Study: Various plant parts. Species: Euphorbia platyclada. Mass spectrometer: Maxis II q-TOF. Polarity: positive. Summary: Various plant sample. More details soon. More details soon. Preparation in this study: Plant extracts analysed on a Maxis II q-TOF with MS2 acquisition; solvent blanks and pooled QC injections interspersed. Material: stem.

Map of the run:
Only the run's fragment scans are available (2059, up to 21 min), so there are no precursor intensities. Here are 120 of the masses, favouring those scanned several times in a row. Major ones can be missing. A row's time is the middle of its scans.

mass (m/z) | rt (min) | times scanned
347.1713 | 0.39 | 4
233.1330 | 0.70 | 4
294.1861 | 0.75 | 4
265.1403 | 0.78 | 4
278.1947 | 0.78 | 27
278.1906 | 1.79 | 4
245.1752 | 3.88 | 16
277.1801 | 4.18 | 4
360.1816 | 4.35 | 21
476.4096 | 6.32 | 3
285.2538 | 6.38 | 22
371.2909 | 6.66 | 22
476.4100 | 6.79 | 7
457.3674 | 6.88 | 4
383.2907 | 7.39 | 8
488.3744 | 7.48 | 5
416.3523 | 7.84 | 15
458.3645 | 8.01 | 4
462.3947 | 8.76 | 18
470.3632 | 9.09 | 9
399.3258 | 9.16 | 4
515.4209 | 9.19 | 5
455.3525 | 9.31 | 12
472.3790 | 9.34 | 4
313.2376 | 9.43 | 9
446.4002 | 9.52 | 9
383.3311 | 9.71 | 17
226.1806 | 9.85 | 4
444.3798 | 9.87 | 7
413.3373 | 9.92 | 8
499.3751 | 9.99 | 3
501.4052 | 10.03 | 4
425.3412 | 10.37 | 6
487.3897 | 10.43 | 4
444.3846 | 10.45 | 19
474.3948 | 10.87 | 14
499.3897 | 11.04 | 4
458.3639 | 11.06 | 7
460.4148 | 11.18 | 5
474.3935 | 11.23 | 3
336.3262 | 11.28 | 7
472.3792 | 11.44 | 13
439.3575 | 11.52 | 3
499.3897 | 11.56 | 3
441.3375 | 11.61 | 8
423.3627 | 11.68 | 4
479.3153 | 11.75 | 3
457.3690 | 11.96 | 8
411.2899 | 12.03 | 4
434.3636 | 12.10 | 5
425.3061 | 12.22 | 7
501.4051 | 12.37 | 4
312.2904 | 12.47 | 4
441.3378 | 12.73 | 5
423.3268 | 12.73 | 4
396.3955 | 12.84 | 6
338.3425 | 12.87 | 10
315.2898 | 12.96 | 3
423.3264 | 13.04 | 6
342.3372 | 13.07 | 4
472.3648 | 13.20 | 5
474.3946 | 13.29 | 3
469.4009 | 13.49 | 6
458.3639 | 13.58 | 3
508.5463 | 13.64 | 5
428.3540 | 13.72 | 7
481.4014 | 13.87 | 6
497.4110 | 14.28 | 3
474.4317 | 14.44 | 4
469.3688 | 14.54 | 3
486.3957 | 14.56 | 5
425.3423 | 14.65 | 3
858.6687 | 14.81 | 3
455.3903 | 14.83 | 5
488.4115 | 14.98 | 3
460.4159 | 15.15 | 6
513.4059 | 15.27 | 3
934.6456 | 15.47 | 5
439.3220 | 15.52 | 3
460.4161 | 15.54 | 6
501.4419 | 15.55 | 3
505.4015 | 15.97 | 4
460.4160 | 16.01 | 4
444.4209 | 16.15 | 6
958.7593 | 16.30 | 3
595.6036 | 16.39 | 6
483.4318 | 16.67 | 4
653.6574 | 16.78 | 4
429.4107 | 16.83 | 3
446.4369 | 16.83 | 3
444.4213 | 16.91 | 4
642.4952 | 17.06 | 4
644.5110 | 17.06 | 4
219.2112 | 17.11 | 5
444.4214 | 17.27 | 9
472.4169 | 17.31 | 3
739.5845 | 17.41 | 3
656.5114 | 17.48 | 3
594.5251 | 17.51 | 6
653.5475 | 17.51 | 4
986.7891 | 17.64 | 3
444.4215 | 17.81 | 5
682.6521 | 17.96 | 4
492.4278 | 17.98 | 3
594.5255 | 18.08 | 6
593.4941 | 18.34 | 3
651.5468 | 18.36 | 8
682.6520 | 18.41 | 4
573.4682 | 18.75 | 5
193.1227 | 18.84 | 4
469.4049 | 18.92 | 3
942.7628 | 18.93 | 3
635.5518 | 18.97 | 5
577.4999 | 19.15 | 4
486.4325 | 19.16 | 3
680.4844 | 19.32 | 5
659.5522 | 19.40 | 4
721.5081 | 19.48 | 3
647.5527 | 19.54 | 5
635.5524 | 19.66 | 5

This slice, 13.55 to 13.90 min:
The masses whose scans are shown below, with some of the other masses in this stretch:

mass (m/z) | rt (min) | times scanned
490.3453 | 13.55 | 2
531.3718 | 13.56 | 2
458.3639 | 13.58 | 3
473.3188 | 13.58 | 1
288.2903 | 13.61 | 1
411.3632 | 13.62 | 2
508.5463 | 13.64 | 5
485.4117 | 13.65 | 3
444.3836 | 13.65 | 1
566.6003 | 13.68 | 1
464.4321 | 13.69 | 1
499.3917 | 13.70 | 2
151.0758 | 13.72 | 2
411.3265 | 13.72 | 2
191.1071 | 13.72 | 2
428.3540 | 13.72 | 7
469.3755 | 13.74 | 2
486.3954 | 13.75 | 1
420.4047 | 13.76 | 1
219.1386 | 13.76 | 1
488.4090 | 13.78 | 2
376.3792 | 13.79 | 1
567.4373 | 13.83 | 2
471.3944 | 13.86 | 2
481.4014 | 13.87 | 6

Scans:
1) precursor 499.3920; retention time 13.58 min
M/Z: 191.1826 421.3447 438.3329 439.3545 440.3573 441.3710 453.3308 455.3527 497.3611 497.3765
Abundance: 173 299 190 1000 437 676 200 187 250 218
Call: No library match. Formula: undetermined. Mass differences fit C6H6 to 421.3447.

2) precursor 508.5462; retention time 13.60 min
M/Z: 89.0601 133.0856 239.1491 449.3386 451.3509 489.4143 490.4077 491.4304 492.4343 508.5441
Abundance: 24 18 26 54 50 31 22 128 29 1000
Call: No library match. Formula: undetermined. Small ions: 89.0601 C4H9O2+. Often a marker: 89.0601 (polyethylene glycol unit); isomers are possible.

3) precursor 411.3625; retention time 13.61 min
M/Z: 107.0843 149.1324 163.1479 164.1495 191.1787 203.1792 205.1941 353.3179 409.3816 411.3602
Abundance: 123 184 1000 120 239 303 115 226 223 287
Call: Tentative composition C29H47O+. A better scan would help confirm this. Confidence 0.69.
Annotated peaks: 411.3602 C29H47O+ (precursor); 353.3179 C26H41+; 205.1941 C15H25+; 107.0843 C8H11+

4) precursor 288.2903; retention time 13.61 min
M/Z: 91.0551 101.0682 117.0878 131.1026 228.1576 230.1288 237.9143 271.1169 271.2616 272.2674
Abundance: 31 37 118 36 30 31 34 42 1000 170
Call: Tentative composition C17H38NO2+. Confidence 0.86.
Chance of each structure for C17H34O2 [M+NH4]+: FA 17:0, CCCCCCCCCCCCCCCCC(=O)O: 26%; other: 74%
Annotated peaks: 271.2616 C17H35O2+

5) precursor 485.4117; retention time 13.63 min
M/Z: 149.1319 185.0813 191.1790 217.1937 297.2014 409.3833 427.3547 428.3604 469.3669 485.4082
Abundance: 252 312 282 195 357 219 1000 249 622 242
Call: Composition C31H53N2O2+; not identified further. Another ion of the same compound would help confirm this. Confidence 0.96.
Annotated peaks: 485.4082 C31H53N2O2+ (precursor); 427.3547 C29H47O2+; 409.3833 C30H49+; 217.1937 C16H25+

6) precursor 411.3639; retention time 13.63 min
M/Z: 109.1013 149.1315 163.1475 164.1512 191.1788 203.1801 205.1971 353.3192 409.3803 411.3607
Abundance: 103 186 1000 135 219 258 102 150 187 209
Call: Tentative composition C29H47O+. Confidence 0.59.
Annotated peaks: 411.3607 C29H47O+ (precursor); 353.3192 C26H41+; 205.1971 C15H25+; 109.1013 C8H13+

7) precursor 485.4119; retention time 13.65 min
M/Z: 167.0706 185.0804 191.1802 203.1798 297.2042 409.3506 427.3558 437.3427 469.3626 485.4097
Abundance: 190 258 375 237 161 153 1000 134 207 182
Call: Composition C31H53N2O2+; not identified further. Another ion of the same compound would help confirm this. Confidence 0.97.
Annotated peaks: 485.4097 C31H53N2O2+ (precursor); 427.3558 C29H47O2+; 409.3506 C29H45O+

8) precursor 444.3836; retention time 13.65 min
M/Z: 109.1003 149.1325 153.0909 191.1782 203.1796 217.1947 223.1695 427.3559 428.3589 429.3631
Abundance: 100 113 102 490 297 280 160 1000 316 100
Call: Composition C29H50NO2+; not identified further. Confidence 1.00.
Annotated peaks: 427.3559 C29H47O2+; 223.1695 C14H23O2+; 217.1947 C16H25+; 153.0909 C9H13O2+; 109.1003 C8H13+

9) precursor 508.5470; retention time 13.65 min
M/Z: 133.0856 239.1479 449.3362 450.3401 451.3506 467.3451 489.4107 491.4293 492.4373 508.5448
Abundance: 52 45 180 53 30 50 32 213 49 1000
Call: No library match. Formula: undetermined.

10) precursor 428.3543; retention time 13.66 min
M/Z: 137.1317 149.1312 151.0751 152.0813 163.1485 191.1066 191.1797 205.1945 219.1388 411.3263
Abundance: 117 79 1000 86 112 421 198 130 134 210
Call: [M+NH4]+ of C28H42O2; probably gamma-Tocotrienol, CC(C)=CCCC(C)=CCCC(C)=CCCC1(C)CCc2cc(O)c(C)c(C)c2O1 or a near isomer. Confidence 0.77. Class: Prenol lipids.
Chance of each structure for C28H42O2 [M+NH4]+: gamma-Tocotrienol, CC(C)=CCCC(C)=CCCC(C)=CCCC1(C)CCc2cc(O)c(C)c(C)c2O1: 18%; beta-Tocotrienol, CC(C)=CCCC(C)=CCCC(C)=CCCC1(C)CCc2c(C)c(O)cc(C)c2O1: 18%; CC(C)=CCCC(C)=CCCC(C)=CCCC1(C)CCc2c(cc(C)c(O)c2C)O1: 4%; COc1ccc2c(c1C)CCC(C)(CCC=C(C)CCC=C(C)CCC=C(C)C)O2: 3%; other: 57%
Annotated peaks: 411.3263 C28H43O2+; 219.1388 C14H19O2+; 205.1945 C15H25+; 191.1066 C12H15O2+; 151.0751 C9H11O2+

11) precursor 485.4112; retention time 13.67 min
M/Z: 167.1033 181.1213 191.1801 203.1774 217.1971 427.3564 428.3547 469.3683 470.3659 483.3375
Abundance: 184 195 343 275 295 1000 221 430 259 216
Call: Composition C31H53N2O2+; not identified further. Another ion of the same compound would help confirm this. Confidence 0.97.
Annotated peaks: 428.3547 C28H46NO2+; 427.3564 C29H47O2+; 217.1971 C16H25+; 181.1213 C11H17O2+

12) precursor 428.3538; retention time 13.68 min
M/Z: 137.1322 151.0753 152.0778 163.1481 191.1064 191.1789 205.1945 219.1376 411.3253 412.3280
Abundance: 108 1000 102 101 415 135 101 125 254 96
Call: [M+NH4]+ of C28H42O2; probably gamma-Tocotrienol, CC(C)=CCCC(C)=CCCC(C)=CCCC1(C)CCc2cc(O)c(C)c(C)c2O1 or a near isomer. Confidence 0.78. Class: Prenol lipids.
Chance of each structure for C28H42O2 [M+NH4]+: gamma-Tocotrienol, CC(C)=CCCC(C)=CCCC(C)=CCCC1(C)CCc2cc(O)c(C)c(C)c2O1: 18%; beta-Tocotrienol, CC(C)=CCCC(C)=CCCC(C)=CCCC1(C)CCc2c(C)c(O)cc(C)c2O1: 18%; CC(C)=CCCC(C)=CCCC(C)=CCCC1(C)CCc2c(cc(C)c(O)c2C)O1: 4%; COc1ccc2c(c1C)CCC(C)(CCC=C(C)CCC=C(C)CCC=C(C)C)O2: 3%; other: 57%
Annotated peaks: 411.3253 C28H43O2+; 219.1376 C14H19O2+; 205.1945 C15H25+; 191.1064 C12H15O2+; 151.0753 C9H11O2+

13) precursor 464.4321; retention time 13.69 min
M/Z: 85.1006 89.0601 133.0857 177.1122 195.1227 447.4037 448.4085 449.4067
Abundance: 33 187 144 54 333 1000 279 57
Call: [M+NH4]+ of C26H54O5; a weak lead is 2-[2-[2-(2-octadecoxyethoxy)ethoxy]ethoxy]ethanol, CCCCCCCCCCCCCCCCCCOCCOCCOCCOCCO or something close to it. Confidence 0.56. Class: Organooxygen compounds.
Annotated peaks: 447.4037 C26H55O5+; 195.1227 C8H19O5+

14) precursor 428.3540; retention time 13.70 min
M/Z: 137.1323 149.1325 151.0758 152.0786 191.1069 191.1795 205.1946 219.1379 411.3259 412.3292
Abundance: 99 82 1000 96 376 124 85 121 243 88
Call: [M+NH4]+ of C28H42O2; probably gamma-Tocotrienol, CC(C)=CCCC(C)=CCCC(C)=CCCC1(C)CCc2cc(O)c(C)c(C)c2O1 or a near isomer. Confidence 0.78.
Chance of each structure for C28H42O2 [M+NH4]+: gamma-Tocotrienol, CC(C)=CCCC(C)=CCCC(C)=CCCC1(C)CCc2cc(O)c(C)c(C)c2O1: 18%; beta-Tocotrienol, CC(C)=CCCC(C)=CCCC(C)=CCCC1(C)CCc2c(C)c(O)cc(C)c2O1: 18%; CC(C)=CCCC(C)=CCCC(C)=CCCC1(C)CCc2c(cc(C)c(O)c2C)O1: 4%; COc1ccc2c(c1C)CCC(C)(CCC=C(C)CCC=C(C)CCC=C(C)C)O2: 3%; other: 57%
Annotated peaks: 411.3259 C28H43O2+; 219.1379 C14H19O2+; 205.1946 C15H25+; 191.1069 C12H15O2+; 151.0758 C9H11O2+

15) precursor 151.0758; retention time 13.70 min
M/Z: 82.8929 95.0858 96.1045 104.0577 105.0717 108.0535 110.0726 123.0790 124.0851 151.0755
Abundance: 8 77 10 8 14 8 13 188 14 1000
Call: Composition C9H11O2+; not identified further. A better scan would help confirm this. Confidence 0.98.
Annotated peaks: 151.0755 C9H11O2+ (precursor); 123.0790 C8H11O+; 95.0858 C7H11+

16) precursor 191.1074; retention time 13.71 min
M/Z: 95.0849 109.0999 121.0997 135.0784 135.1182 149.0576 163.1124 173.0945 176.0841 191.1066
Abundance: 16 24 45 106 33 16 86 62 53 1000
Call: Composition C12H15O2+; not identified further. Confidence 1.00.
Annotated peaks: 191.1066 C12H15O2+ (precursor); 173.0945 C12H13O+; 163.1124 C11H15O+; 149.0576 C9H9O2+; 135.0784 C9H11O+; 109.0999 C8H13+; 95.0849 C7H11+

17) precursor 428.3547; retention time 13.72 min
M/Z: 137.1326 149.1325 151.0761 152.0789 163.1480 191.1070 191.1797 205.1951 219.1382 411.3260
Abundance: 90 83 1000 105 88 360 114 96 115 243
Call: [M+NH4]+ of C28H42O2; probably gamma-Tocotrienol, CC(C)=CCCC(C)=CCCC(C)=CCCC1(C)CCc2cc(O)c(C)c(C)c2O1 or a near isomer. Confidence 0.78. Class: Prenol lipids.
Chance of each structure for C28H42O2 [M+NH4]+: gamma-Tocotrienol, CC(C)=CCCC(C)=CCCC(C)=CCCC1(C)CCc2cc(O)c(C)c(C)c2O1: 18%; beta-Tocotrienol, CC(C)=CCCC(C)=CCCC(C)=CCCC1(C)CCc2c(C)c(O)cc(C)c2O1: 18%; CC(C)=CCCC(C)=CCCC(C)=CCCC1(C)CCc2c(cc(C)c(O)c2C)O1: 4%; COc1ccc2c(c1C)CCC(C)(CCC=C(C)CCC=C(C)CCC=C(C)C)O2: 3%; other: 57%
Annotated peaks: 411.3260 C28H43O2+; 219.1382 C14H19O2+; 205.1951 C15H25+; 191.1070 C12H15O2+; 151.0761 C9H11O2+

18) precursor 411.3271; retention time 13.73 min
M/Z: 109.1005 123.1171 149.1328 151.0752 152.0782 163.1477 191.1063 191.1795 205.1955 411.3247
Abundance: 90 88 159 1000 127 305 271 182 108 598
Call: Comes out with scan 10, and together they fit one molecule, C28H42O2, as [M+NH4]+ there and [M+H]+ here. So this ion is probably C28H43O2+.
Annotated peaks: 411.3247 C28H43O2+ (precursor); 205.1955 C15H25+; 191.1063 C12H15O2+; 151.0752 C9H11O2+; 109.1005 C8H13+

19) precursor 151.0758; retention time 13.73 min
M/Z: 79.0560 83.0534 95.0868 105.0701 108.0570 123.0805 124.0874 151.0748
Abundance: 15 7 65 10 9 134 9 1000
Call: Tentative composition C9H11O2+. Confidence 0.72.
Annotated peaks: 151.0748 C9H11O2+ (precursor); 123.0805 C8H11O+; 105.0701 C8H9+; 95.0868 C7H11+; 79.0560 C6H7+

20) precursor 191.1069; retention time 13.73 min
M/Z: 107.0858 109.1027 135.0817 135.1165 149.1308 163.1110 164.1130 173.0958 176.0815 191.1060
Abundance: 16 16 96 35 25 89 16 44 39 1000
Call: Ion C12H15O2+, likely [M+H]+ of C12H14O2; structure open. Confidence 0.86.
Annotated peaks: 191.1060 C12H15O2+ (precursor); 173.0958 C12H13O+; 163.1110 C11H15O+; 135.0817 C9H11O+; 109.1027 C8H13+; 107.0858 C8H11+

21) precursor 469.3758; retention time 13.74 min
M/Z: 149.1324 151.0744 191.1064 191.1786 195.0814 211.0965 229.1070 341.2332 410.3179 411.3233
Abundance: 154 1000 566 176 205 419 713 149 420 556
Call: Tentative composition C30H49N2O2+. Another ion of the same compound would help confirm this. Confidence 0.68.
Annotated peaks: 411.3233 C28H43O2+; 195.0814 C14H11O+; 191.1064 C12H15O2+; 151.0744 C9H11O2+

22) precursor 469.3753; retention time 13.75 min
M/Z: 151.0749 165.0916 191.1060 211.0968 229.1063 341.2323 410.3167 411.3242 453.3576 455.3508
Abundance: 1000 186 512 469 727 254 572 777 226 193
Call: Tentative composition C30H49N2O2+. Another ion of the same compound would help confirm this. Confidence 0.58.
Annotated peaks: 411.3242 C28H43O2+; 191.1060 C12H15O2+; 165.0916 C10H13O2+; 151.0749 C9H11O2+

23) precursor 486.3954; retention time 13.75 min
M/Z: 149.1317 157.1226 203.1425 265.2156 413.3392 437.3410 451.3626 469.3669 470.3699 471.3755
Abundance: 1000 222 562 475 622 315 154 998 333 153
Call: Tentative composition C31H52NO3+. Confidence 0.59.
Chance of each structure for C31H48O3 [M+NH4]+: C=C(C)C1CCC2(C(=O)OC)CCC3(C)C(CCC4C5(C)CC(=O)CC(C)(C)C5CCC43C)C12: 6%; methyl betulonate, C=C(C)C1CCC2(C(=O)OC)CCC3(C)C(CCC4C5(C)CCC(=O)C(C)(C)C5CCC43C)C12: 6%; CC1CCC2(C)C(CCC3(C)C2CC=C2C4CC(C)(C)CCC4(C(=O)O)CCC23C)C1(C)C=O: 4%; COC(=O)C12CCC(C)(C)CC1C1=CCC3C4(C)CC=CC(C)(C)C4CCC3(C)C1(C)CC2O: 4%; other: 80%
Annotated peaks: 469.3669 C31H49O3+; 437.3410 C30H45O2+; 413.3392 C28H45O2+; 265.2156 C17H29O2+; 203.1425 C14H19O+; 157.1226 C9H17O2+

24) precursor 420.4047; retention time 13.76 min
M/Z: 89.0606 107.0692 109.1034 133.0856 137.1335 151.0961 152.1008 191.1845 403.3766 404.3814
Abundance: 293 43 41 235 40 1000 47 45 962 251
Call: Ion C24H54NO4+, likely [M+NH4]+ of C24H50O4; structure open. Confidence 0.97.
Chance of each structure for C24H50O4 [M+NH4]+: 2-[2-(2-octadecoxyethoxy)ethoxy]ethanol, CCCCCCCCCCCCCCCCCCOCCOCCOCCO: 50%; CC(C)CCCCCCCCCCCCCCCOCCOCCOCCO (in silico): 3%; other: 47%
Annotated peaks: 403.3766 C24H51O4+; 151.0961 C6H15O4+; 107.0692 C4H11O3+

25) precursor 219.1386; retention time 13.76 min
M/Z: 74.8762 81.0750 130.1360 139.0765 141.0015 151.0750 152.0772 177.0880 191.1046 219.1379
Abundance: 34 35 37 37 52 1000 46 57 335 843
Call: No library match. Candidate ion formulas, none certain: C14H19O2+ 0.94. If C14H19O2+: assigned ions: 191.1046 C12H15O2+, 151.0750 C9H11O2+. Mass differences fit C5H8 to 151.0750.

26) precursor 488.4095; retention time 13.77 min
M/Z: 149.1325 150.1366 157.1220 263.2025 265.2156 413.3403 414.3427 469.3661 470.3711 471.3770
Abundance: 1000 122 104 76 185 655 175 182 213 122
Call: Tentative composition C31H54NO3+. Confidence 0.65.
Annotated peaks: 471.3770 C31H51O3+; 413.3403 C28H45O2+; 265.2156 C17H29O2+; 263.2025 C17H27O2+; 157.1220 C9H17O2+

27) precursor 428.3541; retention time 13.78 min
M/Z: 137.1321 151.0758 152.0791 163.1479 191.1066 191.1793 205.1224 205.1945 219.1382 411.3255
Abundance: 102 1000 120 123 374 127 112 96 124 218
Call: [M+NH4]+ of C28H42O2; probably gamma-Tocotrienol, CC(C)=CCCC(C)=CCCC(C)=CCCC1(C)CCc2cc(O)c(C)c(C)c2O1 or a near isomer. Confidence 0.78. Class: Prenol lipids.
Chance of each structure for C28H42O2 [M+NH4]+: gamma-Tocotrienol, CC(C)=CCCC(C)=CCCC(C)=CCCC1(C)CCc2cc(O)c(C)c(C)c2O1: 18%; beta-Tocotrienol, CC(C)=CCCC(C)=CCCC(C)=CCCC1(C)CCc2c(C)c(O)cc(C)c2O1: 18%; CC(C)=CCCC(C)=CCCC(C)=CCCC1(C)CCc2c(cc(C)c(O)c2C)O1: 4%; COc1ccc2c(c1C)CCC(C)(CCC=C(C)CCC=C(C)CCC=C(C)C)O2: 3%; other: 57%
Annotated peaks: 411.3255 C28H43O2+; 219.1382 C14H19O2+; 205.1945 C15H25+; 205.1224 C13H17O2+; 191.1066 C12H15O2+; 151.0758 C9H11O2+

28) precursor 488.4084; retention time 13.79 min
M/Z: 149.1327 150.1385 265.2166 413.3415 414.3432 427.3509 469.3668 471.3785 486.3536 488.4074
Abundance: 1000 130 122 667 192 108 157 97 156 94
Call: Tentative composition C31H54NO3+. Confidence 0.65.
Annotated peaks: 488.4074 C31H54NO3+ (precursor); 471.3785 C31H51O3+; 413.3415 C28H45O2+; 265.2166 C17H29O2+

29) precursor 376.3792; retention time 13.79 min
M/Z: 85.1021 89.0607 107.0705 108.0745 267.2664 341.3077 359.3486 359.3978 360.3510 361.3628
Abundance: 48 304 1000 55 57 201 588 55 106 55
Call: Ion C22H50NO3+, likely [M+NH4]+ of C22H46O3; structure open. Confidence 0.94.
Chance of each structure for C22H46O3 [M+NH4]+: 2-(2-octadecoxyethoxy)ethanol, CCCCCCCCCCCCCCCCCCOCCOCCO: 43%; 2-[2-(16-methylheptadecoxy)ethoxy]ethanol, CC(C)CCCCCCCCCCCCCCCOCCOCCO: 3%; other: 54%
Annotated peaks: 359.3486 C22H47O3+; 107.0705 C4H11O3+; 85.1021 C6H13+

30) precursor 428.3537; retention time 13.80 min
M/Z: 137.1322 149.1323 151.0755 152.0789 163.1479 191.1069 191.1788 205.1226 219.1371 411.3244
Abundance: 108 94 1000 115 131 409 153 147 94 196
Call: [M+NH4]+ of C28H42O2; probably gamma-Tocotrienol, CC(C)=CCCC(C)=CCCC(C)=CCCC1(C)CCc2cc(O)c(C)c(C)c2O1 or a near isomer. Confidence 0.78. Class: Prenol lipids.
Chance of each structure for C28H42O2 [M+NH4]+: gamma-Tocotrienol, CC(C)=CCCC(C)=CCCC(C)=CCCC1(C)CCc2cc(O)c(C)c(C)c2O1: 18%; beta-Tocotrienol, CC(C)=CCCC(C)=CCCC(C)=CCCC1(C)CCc2c(C)c(O)cc(C)c2O1: 18%; CC(C)=CCCC(C)=CCCC(C)=CCCC1(C)CCc2c(cc(C)c(O)c2C)O1: 4%; COc1ccc2c(c1C)CCC(C)(CCC=C(C)CCC=C(C)CCC=C(C)C)O2: 3%; other: 57%
Annotated peaks: 411.3244 C28H43O2+; 219.1371 C14H19O2+; 205.1226 C13H17O2+; 191.1069 C12H15O2+; 151.0755 C9H11O2+

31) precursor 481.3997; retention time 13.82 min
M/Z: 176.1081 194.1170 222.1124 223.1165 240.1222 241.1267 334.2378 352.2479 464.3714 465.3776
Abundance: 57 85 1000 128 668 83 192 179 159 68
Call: Ion C28H53N2O4+, likely [M+NH4]+ of C28H49NO4; structure open. Confidence 0.86.
Annotated peaks: 464.3714 C28H50NO4+; 352.2479 C20H34NO4+; 240.1222 C12H18NO4+; 222.1124 C12H16NO3+; 194.1170 C11H16NO2+; 176.1081 C11H14NO+

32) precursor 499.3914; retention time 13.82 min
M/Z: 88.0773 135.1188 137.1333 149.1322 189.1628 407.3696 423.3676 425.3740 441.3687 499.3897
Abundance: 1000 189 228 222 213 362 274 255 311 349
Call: Tentative composition C31H51N2O3+. Another ion of the same compound would help confirm this. Confidence 0.66.
Annotated peaks: 499.3897 C31H51N2O3+ (precursor); 441.3687 C30H49O2+; 407.3696 C30H47+; 88.0773 C4H10NO+

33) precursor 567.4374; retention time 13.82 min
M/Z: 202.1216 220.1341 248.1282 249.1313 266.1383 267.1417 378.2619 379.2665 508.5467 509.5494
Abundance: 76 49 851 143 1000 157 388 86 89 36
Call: Ion C32H59N2O6+, likely [M+NH4]+ of C32H55NO6; structure open. Confidence 0.74.
Annotated peaks: 378.2619 C22H36NO4+; 266.1383 C14H20NO4+; 248.1282 C14H18NO3+; 220.1341 C13H18NO2+; 202.1216 C13H16NO+

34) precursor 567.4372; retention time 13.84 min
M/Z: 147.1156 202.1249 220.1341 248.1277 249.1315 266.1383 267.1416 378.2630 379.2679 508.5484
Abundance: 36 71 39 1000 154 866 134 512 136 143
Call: Ion C32H59N2O6+, likely [M+NH4]+ of C32H55NO6; structure open. Confidence 0.73.
Annotated peaks: 378.2630 C22H36NO4+; 266.1383 C14H20NO4+; 248.1277 C14H18NO3+

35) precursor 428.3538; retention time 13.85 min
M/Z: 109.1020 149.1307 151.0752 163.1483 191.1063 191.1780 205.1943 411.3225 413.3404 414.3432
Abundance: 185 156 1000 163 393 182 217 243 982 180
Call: Composition C28H46NO2+; not identified further. Confidence 1.00. Class: Prenol lipids.
Annotated peaks: 411.3225 C28H43O2+; 205.1943 C15H25+; 191.1063 C12H15O2+; 151.0752 C9H11O2+; 109.1020 C8H13+

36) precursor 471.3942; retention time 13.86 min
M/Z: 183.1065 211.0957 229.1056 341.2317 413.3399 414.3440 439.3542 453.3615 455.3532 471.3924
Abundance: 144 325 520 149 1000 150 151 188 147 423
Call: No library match. Formula: undetermined.

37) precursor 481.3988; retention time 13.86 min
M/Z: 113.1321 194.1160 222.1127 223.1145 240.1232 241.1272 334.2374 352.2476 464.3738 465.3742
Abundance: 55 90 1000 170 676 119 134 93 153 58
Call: Ion C28H53N2O4+, likely [M+NH4]+ of C28H49NO4; structure open. Confidence 0.86. Class: Fatty Acyls.
Annotated peaks: 464.3738 C28H50NO4+; 352.2476 C20H34NO4+; 240.1232 C12H18NO4+; 222.1127 C12H16NO3+; 194.1160 C11H16NO2+; 113.1321 C8H17+

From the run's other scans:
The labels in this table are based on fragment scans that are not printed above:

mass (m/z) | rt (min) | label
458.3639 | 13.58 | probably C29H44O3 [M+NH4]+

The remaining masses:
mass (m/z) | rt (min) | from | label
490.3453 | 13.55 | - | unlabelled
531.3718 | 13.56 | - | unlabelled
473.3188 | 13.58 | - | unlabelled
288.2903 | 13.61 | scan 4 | tentatively C17H38NO2+
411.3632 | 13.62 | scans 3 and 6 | tentatively C29H47O+
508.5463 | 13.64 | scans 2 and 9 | unlabelled
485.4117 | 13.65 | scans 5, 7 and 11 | probably C31H53N2O2+
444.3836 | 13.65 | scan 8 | C29H50NO2+
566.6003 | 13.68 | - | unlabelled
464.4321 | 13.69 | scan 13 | tentatively 2-[2-[2-(2-octadecoxyethoxy)ethoxy]ethoxy]ethanol or an isomer, C26H54O5 [M+NH4]+, usually a lab contaminant
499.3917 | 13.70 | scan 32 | tentatively C31H51N2O3+
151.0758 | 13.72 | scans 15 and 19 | probably C9H11O2+
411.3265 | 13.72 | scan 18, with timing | probably [M+H]+ of the molecule that gives 428.3540 (likely gamma-Tocotrienol or an isomer)
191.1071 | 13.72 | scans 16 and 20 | probably C12H14O2 [M+H]+
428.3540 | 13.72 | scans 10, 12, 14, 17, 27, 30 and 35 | likely gamma-Tocotrienol or an isomer, C28H42O2 [M+NH4]+
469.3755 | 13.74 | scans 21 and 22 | tentatively C30H49N2O2+
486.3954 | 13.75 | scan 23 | tentatively C31H52NO3+
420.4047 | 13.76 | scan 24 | probably C24H50O4 [M+NH4]+
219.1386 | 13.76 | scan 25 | unlabelled
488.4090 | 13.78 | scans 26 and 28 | tentatively C31H54NO3+
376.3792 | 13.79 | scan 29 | probably C22H46O3 [M+NH4]+
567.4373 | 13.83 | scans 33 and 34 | probably C32H55NO6 [M+NH4]+
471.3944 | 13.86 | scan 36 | unlabelled
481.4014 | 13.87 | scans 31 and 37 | probably C28H49NO4 [M+NH4]+

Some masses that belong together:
- At 13.72 min, 2 masses probably come from one molecule, likely gamma-Tocotrienol or an isomer (C28H42O2): 428.3540 [M+NH4]+ and 411.3265 [M+H]+.